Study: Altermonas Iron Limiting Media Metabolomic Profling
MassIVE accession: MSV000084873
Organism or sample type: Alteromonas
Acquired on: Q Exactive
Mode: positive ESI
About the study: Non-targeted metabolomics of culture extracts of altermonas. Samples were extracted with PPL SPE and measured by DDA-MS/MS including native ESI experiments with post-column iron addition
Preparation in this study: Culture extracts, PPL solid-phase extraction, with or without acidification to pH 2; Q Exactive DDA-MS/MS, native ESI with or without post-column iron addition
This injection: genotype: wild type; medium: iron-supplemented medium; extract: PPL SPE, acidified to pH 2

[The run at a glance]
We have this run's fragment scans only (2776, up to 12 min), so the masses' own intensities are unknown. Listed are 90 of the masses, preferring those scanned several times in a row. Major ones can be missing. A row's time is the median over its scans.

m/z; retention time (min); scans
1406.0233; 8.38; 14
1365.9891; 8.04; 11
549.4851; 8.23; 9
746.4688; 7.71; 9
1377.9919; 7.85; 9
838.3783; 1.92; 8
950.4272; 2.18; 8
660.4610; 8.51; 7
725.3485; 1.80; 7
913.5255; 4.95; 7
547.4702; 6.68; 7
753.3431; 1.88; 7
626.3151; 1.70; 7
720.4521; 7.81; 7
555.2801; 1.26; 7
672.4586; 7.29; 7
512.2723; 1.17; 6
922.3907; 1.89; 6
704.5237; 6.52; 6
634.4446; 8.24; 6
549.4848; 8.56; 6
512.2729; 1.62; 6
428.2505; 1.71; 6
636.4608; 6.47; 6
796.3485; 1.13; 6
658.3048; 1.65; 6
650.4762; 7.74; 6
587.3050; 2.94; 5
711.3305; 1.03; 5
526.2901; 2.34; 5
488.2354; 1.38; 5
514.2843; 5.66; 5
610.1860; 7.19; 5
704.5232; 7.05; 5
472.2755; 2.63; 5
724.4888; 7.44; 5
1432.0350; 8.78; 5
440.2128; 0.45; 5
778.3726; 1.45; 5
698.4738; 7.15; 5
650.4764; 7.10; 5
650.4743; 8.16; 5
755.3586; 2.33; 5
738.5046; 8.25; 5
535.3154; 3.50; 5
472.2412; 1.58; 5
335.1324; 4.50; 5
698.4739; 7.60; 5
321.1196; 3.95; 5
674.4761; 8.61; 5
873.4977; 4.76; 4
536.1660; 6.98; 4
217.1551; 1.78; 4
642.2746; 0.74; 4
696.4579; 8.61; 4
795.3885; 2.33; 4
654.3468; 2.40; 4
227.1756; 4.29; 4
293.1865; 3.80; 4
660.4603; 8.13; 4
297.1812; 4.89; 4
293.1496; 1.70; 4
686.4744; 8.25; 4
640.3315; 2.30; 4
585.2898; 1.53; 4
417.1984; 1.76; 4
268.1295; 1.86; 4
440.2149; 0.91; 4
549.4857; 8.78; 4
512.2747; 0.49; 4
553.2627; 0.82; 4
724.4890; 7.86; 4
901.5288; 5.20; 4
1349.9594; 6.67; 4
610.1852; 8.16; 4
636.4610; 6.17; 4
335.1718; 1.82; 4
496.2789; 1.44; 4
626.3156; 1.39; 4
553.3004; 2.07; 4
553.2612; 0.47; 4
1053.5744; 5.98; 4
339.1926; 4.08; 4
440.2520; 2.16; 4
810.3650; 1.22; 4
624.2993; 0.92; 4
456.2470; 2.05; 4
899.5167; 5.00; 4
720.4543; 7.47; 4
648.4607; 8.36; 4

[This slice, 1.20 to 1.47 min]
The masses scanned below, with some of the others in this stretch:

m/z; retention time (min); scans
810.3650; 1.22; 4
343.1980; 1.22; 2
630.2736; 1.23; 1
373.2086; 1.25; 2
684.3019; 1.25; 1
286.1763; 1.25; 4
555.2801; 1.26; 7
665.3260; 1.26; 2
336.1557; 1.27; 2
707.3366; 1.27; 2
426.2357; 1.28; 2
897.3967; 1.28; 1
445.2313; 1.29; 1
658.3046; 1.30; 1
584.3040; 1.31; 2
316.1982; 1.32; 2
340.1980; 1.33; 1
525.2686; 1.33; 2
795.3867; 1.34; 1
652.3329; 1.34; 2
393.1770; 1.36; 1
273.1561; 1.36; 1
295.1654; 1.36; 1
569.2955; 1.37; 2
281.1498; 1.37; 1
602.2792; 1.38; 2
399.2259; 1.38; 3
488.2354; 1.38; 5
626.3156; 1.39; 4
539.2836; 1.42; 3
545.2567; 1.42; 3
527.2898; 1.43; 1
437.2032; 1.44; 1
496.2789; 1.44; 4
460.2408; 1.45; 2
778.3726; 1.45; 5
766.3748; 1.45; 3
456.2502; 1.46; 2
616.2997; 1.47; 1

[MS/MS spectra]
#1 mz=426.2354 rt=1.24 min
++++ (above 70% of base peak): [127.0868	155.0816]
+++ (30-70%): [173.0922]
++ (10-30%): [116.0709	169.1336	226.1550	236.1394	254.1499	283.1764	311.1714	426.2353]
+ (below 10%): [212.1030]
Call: Likely CC(C)C(NC(=O)C1CCCN1C(=O)CN)C(=O)NCC(=O)N1CCCC1C(=O)O or a close isomer (C19H31N5O6, [M+H]+). Confidence 0.74.
Fragment ions:
  426.2353: precursor
  311.1714: C14H23N4O4+
  283.1764: C13H23N4O3+
  254.1499: C12H20N3O3+
  236.1394: C12H18N3O2+
  226.1550: C11H20N3O2+
  212.1030: C9H14N3O3+
  173.0922: C7H13N2O3+
  169.1336: C9H17N2O+
  155.0816: C7H11N2O2+
  127.0868: C6H11N2O+
  116.0709: C5H10NO2+

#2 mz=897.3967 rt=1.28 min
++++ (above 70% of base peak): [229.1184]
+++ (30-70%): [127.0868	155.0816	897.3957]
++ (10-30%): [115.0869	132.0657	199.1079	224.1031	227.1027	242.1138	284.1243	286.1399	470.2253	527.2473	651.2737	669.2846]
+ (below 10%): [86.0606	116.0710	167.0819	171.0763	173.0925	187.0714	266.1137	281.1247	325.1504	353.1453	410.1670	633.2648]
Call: Likely formula C37H56N10O16 ([M+H]+, ion C37H57N10O16+). Confidence 0.77.
Fragment ions:
  897.3957: precursor
  286.1399: C12H20N3O5+
  284.1243: C12H18N3O5+
  266.1137: C12H16N3O4+
  242.1138: C10H16N3O4+
  229.1184: C10H17N2O4+
  227.1027: C10H15N2O4+
  224.1031: C10H14N3O3+
  199.1079: C9H15N2O3+
  187.0714: C7H11N2O4+
  173.0925: C7H13N2O3+
  171.0763: C7H11N2O3+
  167.0819: C8H11N2O2+
  155.0816: C7H11N2O2+
  132.0657: C5H10NO3+
  127.0868: C6H11N2O+
  116.0710: C5H10NO2+
  115.0869: C5H11N2O+
  86.0606: C4H8NO+

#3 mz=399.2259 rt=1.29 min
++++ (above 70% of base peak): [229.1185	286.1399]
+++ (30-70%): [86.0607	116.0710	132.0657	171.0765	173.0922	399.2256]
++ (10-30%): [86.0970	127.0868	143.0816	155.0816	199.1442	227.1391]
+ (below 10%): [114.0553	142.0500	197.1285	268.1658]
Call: Best ion formula, uncertain: C18H31N4O6+. Confidence 0.81.
Fragment ions:
  399.2256: precursor
  286.1399: C12H20N3O5+
  268.1658: C13H22N3O3+
  229.1185: C10H17N2O4+
  227.1391: C11H19N2O3+
  199.1442: C10H19N2O2+
  197.1285: C10H17N2O2+
  173.0922: C7H13N2O3+
  171.0765: C7H11N2O3+
  155.0816: C7H11N2O2+
  143.0816: C6H11N2O2+
  142.0500: C6H8NO3+
  132.0657: C5H10NO3+
  127.0868: C6H11N2O+
  116.0710: C5H10NO2+
  114.0553: C5H8NO2+
  86.0970: C5H12N+
  86.0607: C4H8NO+

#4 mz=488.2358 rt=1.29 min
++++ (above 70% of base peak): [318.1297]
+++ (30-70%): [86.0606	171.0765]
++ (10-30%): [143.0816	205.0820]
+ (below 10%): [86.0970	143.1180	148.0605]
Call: [M+H]+ of C20H33N5O9; a weak lead is CC(C)CC(NC(=O)CN)C(=O)N1CC(O)CC1C(=O)NCC(=O)NC(CCC(=O)O)C(=O)O or something close to it. Confidence 0.52.
Possible structures for C20H33N5O9 [M+H]+ (probability):
  CC(C)CC(NC(=O)CN)C(=O)N1CC(O)CC1C(=O)NCC(=O)NC(CCC(=O)O)C(=O)O: 0.41
  CCC(C)C(NC(=O)CN)C(=O)N1CC(O)CC1C(=O)NCC(=O)NC(CCC(=O)O)C(=O)O (in silico): 0.04
  other: 0.55
Fragment ions:
  318.1297: C12H20N3O7+
  205.0820: C7H13N2O5+
  171.0765: C7H11N2O3+
  148.0605: C5H10NO4+
  143.1180: C7H15N2O+
  143.0816: C6H11N2O2+
  86.0970: C5H12N+
  86.0606: C4H8NO+

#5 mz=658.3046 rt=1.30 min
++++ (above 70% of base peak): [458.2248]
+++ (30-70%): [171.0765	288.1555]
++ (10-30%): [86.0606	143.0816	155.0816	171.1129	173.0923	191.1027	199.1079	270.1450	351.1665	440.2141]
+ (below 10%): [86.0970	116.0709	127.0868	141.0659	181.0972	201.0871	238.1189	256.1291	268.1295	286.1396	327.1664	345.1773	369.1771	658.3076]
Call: Best ion formula, uncertain: C27H44N7O12+. This ion alone may not settle the call. Confidence 0.61.
Fragment ions:
  658.3076: precursor
  288.1555: C12H22N3O5+
  286.1396: C12H20N3O5+
  270.1450: C12H20N3O4+
  268.1295: C12H18N3O4+
  256.1291: C11H18N3O4+
  238.1189: C11H16N3O3+
  201.0871: C8H13N2O4+
  199.1079: C9H15N2O3+
  191.1027: C7H15N2O4+
  181.0972: C9H13N2O2+
  173.0923: C7H13N2O3+
  171.1129: C8H15N2O2+
  171.0765: C7H11N2O3+
  155.0816: C7H11N2O2+
  143.0816: C6H11N2O2+
  141.0659: C6H9N2O2+
  127.0868: C6H11N2O+
  116.0709: C5H10NO2+
  86.0970: C5H12N+
  86.0606: C4H8NO+

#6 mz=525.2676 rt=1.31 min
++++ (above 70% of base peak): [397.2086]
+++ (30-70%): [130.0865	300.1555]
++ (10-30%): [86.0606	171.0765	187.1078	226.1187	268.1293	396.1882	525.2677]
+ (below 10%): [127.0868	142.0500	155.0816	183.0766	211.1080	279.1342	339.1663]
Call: Best ion formula, uncertain: C23H37N6O8+. This ion alone may not settle the call. Confidence 0.72.
Fragment ions:
  525.2677: precursor
  397.2086: C18H29N4O6+
  396.1882: C17H26N5O6+
  339.1663: C15H23N4O5+
  300.1555: C13H22N3O5+
  279.1342: C14H19N2O4+
  268.1293: C12H18N3O4+
  226.1187: C10H16N3O3+
  211.1080: C10H15N2O3+
  187.1078: C8H15N2O3+
  183.0766: C8H11N2O3+
  171.0765: C7H11N2O3+
  155.0816: C7H11N2O2+
  142.0500: C6H8NO3+
  130.0865: C6H12NO2+
  127.0868: C6H11N2O+
  86.0606: C4H8NO+

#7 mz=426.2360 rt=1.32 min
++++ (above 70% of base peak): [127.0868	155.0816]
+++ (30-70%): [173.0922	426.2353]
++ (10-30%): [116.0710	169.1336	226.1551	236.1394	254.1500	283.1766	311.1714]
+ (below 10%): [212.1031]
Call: Likely CC(C)C(NC(=O)C1CCCN1C(=O)CN)C(=O)NCC(=O)N1CCCC1C(=O)O or a close isomer (C19H31N5O6, [M+H]+). Confidence 0.74.
Fragment ions:
  426.2353: precursor
  311.1714: C14H23N4O4+
  283.1766: C13H23N4O3+
  254.1500: C12H20N3O3+
  236.1394: C12H18N3O2+
  226.1551: C11H20N3O2+
  212.1031: C9H14N3O3+
  173.0922: C7H13N2O3+
  169.1336: C9H17N2O+
  155.0816: C7H11N2O2+
  127.0868: C6H11N2O+
  116.0710: C5H10NO2+

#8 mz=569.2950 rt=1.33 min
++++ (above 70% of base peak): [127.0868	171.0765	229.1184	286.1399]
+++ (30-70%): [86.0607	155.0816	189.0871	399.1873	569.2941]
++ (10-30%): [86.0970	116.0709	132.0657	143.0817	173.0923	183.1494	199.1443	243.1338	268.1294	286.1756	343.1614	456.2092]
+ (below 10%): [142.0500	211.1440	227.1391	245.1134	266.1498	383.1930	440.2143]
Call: Likely formula C25H40N6O9 ([M+H]+, ion C25H41N6O9+). Confidence 0.85.
Possible structures for C25H40N6O9 [M+H]+ (probability):
  CC(C)CC(NC(=O)CN)C(=O)N1CC(O)CC1C(=O)NCC(=O)N1CCCC1C(=O)N1CC(O)CC1C(=O)O (in silico): 0.08
  CCC(C)C(NC(=O)CN)C(=O)N1CC(O)CC1C(=O)NCC(=O)N1CCCC1C(=O)N1CC(O)CC1C(=O)O (in silico): 0.03
  other: 0.89
Fragment ions:
  569.2941: precursor
  456.2092: C19H30N5O8+
  440.2143: C19H30N5O7+
  399.1873: C17H27N4O7+
  383.1930: C17H27N4O6+
  343.1614: C14H23N4O6+
  286.1756: C13H24N3O4+
  286.1399: C12H20N3O5+
  268.1294: C12H18N3O4+
  266.1498: C13H20N3O3+
  245.1134: C10H17N2O5+
  243.1338: C11H19N2O4+
  229.1184: C10H17N2O4+
  227.1391: C11H19N2O3+
  211.1440: C11H19N2O2+
  199.1443: C10H19N2O2+
  189.0871: C7H13N2O4+
  183.1494: C10H19N2O+
  173.0923: C7H13N2O3+
  171.0765: C7H11N2O3+
  155.0816: C7H11N2O2+
  143.0817: C6H11N2O2+
  142.0500: C6H8NO3+
  132.0657: C5H10NO3+
  127.0868: C6H11N2O+
  116.0709: C5H10NO2+
  86.0970: C5H12N+
  86.0607: C4H8NO+

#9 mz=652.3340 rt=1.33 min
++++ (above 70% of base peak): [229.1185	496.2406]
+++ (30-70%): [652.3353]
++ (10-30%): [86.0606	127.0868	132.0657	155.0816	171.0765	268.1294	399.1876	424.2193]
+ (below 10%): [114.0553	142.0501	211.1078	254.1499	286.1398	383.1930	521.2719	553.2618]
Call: Likely formula C29H45N7O10 ([M+H]+, ion C29H46N7O10+). Confidence 0.77.
Fragment ions:
  652.3353: precursor
  553.2618: C24H37N6O9+ (loss of C5H9NO)
  521.2719: C24H37N6O7+
  496.2406: C22H34N5O8+
  399.1876: C17H27N4O7+
  286.1398: C12H20N3O5+
  268.1294: C12H18N3O4+
  254.1499: C12H20N3O3+
  229.1185: C10H17N2O4+
  211.1078: C10H15N2O3+
  171.0765: C7H11N2O3+
  155.0816: C7H11N2O2+
  142.0501: C6H8NO3+
  132.0657: C5H10NO3+
  127.0868: C6H11N2O+
  114.0553: C5H8NO2+
  86.0606: C4H8NO+

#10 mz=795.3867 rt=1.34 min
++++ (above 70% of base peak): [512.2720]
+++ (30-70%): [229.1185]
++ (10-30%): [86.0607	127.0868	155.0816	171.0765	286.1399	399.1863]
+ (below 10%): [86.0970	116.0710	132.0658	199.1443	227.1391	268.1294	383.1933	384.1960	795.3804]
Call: Fragments with one fitting formula: 171.0765 C7H11N2O3+, 155.0816 C7H11N2O2+, 132.0658 C5H10NO3+, 127.0868 C6H11N2O+, 86.0970 C5H12N+, 86.0607 C4H8NO+.

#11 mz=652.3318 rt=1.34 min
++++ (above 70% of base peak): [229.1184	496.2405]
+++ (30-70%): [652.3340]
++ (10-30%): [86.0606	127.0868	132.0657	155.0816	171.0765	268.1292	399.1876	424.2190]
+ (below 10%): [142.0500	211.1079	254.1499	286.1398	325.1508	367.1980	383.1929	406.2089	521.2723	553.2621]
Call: Likely formula C29H45N7O10 ([M+H]+, ion C29H46N7O10+). Confidence 0.77.
Fragment ions:
  652.3340: precursor
  553.2621: C24H37N6O9+ (loss of C5H9NO)
  521.2723: C24H37N6O7+
  496.2405: C22H34N5O8+
  399.1876: C17H27N4O7+
  286.1398: C12H20N3O5+
  268.1292: C12H18N3O4+
  254.1499: C12H20N3O3+
  229.1184: C10H17N2O4+
  211.1079: C10H15N2O3+
  171.0765: C7H11N2O3+
  155.0816: C7H11N2O2+
  142.0500: C6H8NO3+
  132.0657: C5H10NO3+
  127.0868: C6H11N2O+
  86.0606: C4H8NO+

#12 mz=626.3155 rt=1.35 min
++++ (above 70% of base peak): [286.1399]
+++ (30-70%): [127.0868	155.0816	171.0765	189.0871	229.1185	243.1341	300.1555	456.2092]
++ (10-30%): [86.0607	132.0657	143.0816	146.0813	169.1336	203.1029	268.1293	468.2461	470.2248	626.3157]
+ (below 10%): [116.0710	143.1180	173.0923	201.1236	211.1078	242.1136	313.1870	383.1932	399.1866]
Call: Likely formula C27H43N7O10 ([M+H]+, ion C27H44N7O10+). Confidence 0.80.
Fragment ions:
  626.3157: precursor
  470.2248: C20H32N5O8+
  468.2461: C21H34N5O7+
  456.2092: C19H30N5O8+
  300.1555: C13H22N3O5+
  286.1399: C12H20N3O5+
  268.1293: C12H18N3O4+
  243.1341: C11H19N2O4+
  242.1136: C10H16N3O4+
  229.1185: C10H17N2O4+
  211.1078: C10H15N2O3+
  203.1029: C8H15N2O4+
  201.1236: C9H17N2O3+
  189.0871: C7H13N2O4+
  173.0923: C7H13N2O3+
  171.0765: C7H11N2O3+
  169.1336: C9H17N2O+
  155.0816: C7H11N2O2+
  146.0813: C6H12NO3+
  143.1180: C7H15N2O+
  143.0816: C6H11N2O2+
  132.0657: C5H10NO3+
  127.0868: C6H11N2O+
  116.0710: C5H10NO2+
  86.0607: C4H8NO+

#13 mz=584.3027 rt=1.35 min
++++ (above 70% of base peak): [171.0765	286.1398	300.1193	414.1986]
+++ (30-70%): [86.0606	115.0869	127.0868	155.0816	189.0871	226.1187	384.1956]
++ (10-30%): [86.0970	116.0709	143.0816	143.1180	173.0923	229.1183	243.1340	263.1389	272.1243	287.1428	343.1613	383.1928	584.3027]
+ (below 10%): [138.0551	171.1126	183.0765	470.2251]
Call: Best ion formula, uncertain: C25H42N7O9+. Confidence 0.70.
Fragment ions:
  584.3027: precursor
  470.2251: C20H32N5O8+
  414.1986: C17H28N5O7+
  383.1928: C17H27N4O6+
  343.1613: C14H23N4O6+
  300.1193: C12H18N3O6+
  286.1398: C12H20N3O5+
  272.1243: C11H18N3O5+
  263.1389: C14H19N2O3+
  243.1340: C11H19N2O4+
  229.1183: C10H17N2O4+
  226.1187: C10H16N3O3+
  189.0871: C7H13N2O4+
  183.0765: C8H11N2O3+
  173.0923: C7H13N2O3+
  171.1126: C8H15N2O2+
  171.0765: C7H11N2O3+
  155.0816: C7H11N2O2+
  143.1180: C7H15N2O+
  143.0816: C6H11N2O2+
  138.0551: C7H8NO2+
  127.0868: C6H11N2O+
  116.0709: C5H10NO2+
  115.0869: C5H11N2O+
  86.0970: C5H12N+
  86.0606: C4H8NO+

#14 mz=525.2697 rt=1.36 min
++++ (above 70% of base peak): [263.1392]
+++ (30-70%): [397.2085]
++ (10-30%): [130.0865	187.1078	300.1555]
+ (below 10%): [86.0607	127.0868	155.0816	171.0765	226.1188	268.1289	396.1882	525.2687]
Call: The ion at 263.1392 would be the monomer if this is a proton-bound dimer. Fragments with one fitting formula: 171.0765 C7H11N2O3+, 130.0865 C6H12NO2+, 127.0868 C6H11N2O+, 86.0607 C4H8NO+.

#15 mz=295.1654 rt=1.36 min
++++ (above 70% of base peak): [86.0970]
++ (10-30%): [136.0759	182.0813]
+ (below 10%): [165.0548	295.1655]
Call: [M+H]+ of C15H22N2O4; a weak lead is H-Leu-Tyr-OH, CC(C)CC(N)C(=O)NC(Cc1ccc(O)cc1)C(=O)O or something close to it. Confidence 0.65.
Fragment ions:
  295.1655: precursor
  182.0813: C9H12NO3+
  165.0548: C9H9O3+
  136.0759: C8H10NO+
  86.0970: C5H12N+

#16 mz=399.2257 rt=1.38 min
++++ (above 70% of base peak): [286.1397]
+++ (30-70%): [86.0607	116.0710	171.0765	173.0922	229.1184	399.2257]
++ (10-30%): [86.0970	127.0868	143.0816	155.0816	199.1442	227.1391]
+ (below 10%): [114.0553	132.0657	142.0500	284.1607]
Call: Best ion formula, uncertain: C18H31N4O6+. Confidence 0.81.
Fragment ions:
  399.2257: precursor
  286.1397: C12H20N3O5+
  284.1607: C13H22N3O4+
  229.1184: C10H17N2O4+
  227.1391: C11H19N2O3+
  199.1442: C10H19N2O2+
  173.0922: C7H13N2O3+
  171.0765: C7H11N2O3+
  155.0816: C7H11N2O2+
  143.0816: C6H11N2O2+
  142.0500: C6H8NO3+
  132.0657: C5H10NO3+
  127.0868: C6H11N2O+
  116.0710: C5H10NO2+
  114.0553: C5H8NO2+
  86.0970: C5H12N+
  86.0607: C4H8NO+

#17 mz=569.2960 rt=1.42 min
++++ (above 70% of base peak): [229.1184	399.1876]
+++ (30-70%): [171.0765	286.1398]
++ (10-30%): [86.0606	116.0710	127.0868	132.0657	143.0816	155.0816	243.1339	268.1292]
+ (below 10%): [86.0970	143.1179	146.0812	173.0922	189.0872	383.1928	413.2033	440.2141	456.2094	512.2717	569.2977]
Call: Likely formula C25H40N6O9 ([M+H]+, ion C25H41N6O9+). Confidence 0.89.
Possible structures for C25H40N6O9 [M+H]+ (probability):
  CC(C)CC(NC(=O)CN)C(=O)N1CC(O)CC1C(=O)NCC(=O)N1CCCC1C(=O)N1CC(O)CC1C(=O)O (in silico): 0.08
  CCC(C)C(NC(=O)CN)C(=O)N1CC(O)CC1C(=O)NCC(=O)N1CCCC1C(=O)N1CC(O)CC1C(=O)O (in silico): 0.03
  other: 0.89
Fragment ions:
  569.2977: precursor
  512.2717: C23H38N5O8+ (loss of C2H3NO)
  456.2094: C19H30N5O8+
  440.2141: C19H30N5O7+
  413.2033: C18H29N4O7+
  399.1876: C17H27N4O7+
  383.1928: C17H27N4O6+
  286.1398: C12H20N3O5+
  268.1292: C12H18N3O4+
  243.1339: C11H19N2O4+
  229.1184: C10H17N2O4+
  189.0872: C7H13N2O4+
  173.0922: C7H13N2O3+
  171.0765: C7H11N2O3+
  155.0816: C7H11N2O2+
  146.0812: C6H12NO3+
  143.1179: C7H15N2O+
  143.0816: C6H11N2O2+
  132.0657: C5H10NO3+
  127.0868: C6H11N2O+
  116.0710: C5H10NO2+
  86.0970: C5H12N+
  86.0606: C4H8NO+

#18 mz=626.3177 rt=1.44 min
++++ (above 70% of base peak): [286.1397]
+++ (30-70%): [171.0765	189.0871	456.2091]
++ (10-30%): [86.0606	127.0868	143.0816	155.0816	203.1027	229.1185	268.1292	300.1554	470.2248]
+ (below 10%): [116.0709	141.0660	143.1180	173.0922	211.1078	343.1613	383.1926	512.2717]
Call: Likely formula C27H43N7O10 ([M+H]+, ion C27H44N7O10+). Confidence 0.84.
Fragment ions:
  512.2717: C23H38N5O8+
  470.2248: C20H32N5O8+
  456.2091: C19H30N5O8+
  300.1554: C13H22N3O5+
  286.1397: C12H20N3O5+
  268.1292: C12H18N3O4+
  229.1185: C10H17N2O4+
  211.1078: C10H15N2O3+
  203.1027: C8H15N2O4+
  189.0871: C7H13N2O4+
  173.0922: C7H13N2O3+
  171.0765: C7H11N2O3+
  155.0816: C7H11N2O2+
  143.1180: C7H15N2O+
  143.0816: C6H11N2O2+
  141.0660: C6H9N2O2+
  127.0868: C6H11N2O+
  116.0709: C5H10NO2+
  86.0606: C4H8NO+

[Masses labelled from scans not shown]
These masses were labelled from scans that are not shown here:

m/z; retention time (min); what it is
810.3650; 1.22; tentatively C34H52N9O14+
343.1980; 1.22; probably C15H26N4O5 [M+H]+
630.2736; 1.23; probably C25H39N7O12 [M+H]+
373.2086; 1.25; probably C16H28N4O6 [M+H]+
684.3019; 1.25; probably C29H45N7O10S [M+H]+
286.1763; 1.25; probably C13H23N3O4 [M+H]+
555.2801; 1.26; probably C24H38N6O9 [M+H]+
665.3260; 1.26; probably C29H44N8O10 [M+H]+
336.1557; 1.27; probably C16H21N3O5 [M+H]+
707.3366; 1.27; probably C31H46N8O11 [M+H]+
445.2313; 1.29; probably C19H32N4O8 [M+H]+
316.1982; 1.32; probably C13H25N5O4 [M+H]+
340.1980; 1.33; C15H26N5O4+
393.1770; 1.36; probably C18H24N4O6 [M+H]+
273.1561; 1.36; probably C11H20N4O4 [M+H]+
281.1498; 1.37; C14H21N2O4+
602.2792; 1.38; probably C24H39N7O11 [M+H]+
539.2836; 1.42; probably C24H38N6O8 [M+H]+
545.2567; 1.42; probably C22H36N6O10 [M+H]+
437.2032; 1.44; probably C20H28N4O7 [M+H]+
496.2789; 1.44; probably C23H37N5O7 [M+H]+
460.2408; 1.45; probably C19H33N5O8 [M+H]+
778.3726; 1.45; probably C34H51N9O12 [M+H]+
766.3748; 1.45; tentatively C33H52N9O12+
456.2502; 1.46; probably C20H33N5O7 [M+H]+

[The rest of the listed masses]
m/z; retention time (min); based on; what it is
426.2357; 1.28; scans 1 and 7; likely CC(C)C(NC(=O)C1CCCN1C(=O)CN)C(=O)NCC(=O)N1CCCC1C(=O)O or an isomer, C19H31N5O6 [M+H]+
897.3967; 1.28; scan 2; probably C37H56N10O16 [M+H]+
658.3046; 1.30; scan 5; tentatively C27H44N7O12+
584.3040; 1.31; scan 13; tentatively C25H42N7O9+
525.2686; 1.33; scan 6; tentatively C23H37N6O8+
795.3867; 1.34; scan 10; unknown
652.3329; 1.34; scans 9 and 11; probably C29H45N7O10 [M+H]+
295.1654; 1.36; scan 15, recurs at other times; tentatively H-Leu-Tyr-OH or an isomer, C15H22N2O4 [M+H]+ (perhaps background, or a peak's tail)
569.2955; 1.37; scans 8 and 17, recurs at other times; probably C25H40N6O9 [M+H]+ (perhaps background, or a peak's tail)
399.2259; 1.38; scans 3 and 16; tentatively C18H31N4O6+
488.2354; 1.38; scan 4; tentatively CC(C)CC(NC(=O)CN)C(=O)N1CC(O)CC1C(=O)NCC(=O)NC(CCC(=O)O)C(=O)O or an isomer, C20H33N5O9 [M+H]+
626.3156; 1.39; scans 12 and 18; probably C27H43N7O10 [M+H]+
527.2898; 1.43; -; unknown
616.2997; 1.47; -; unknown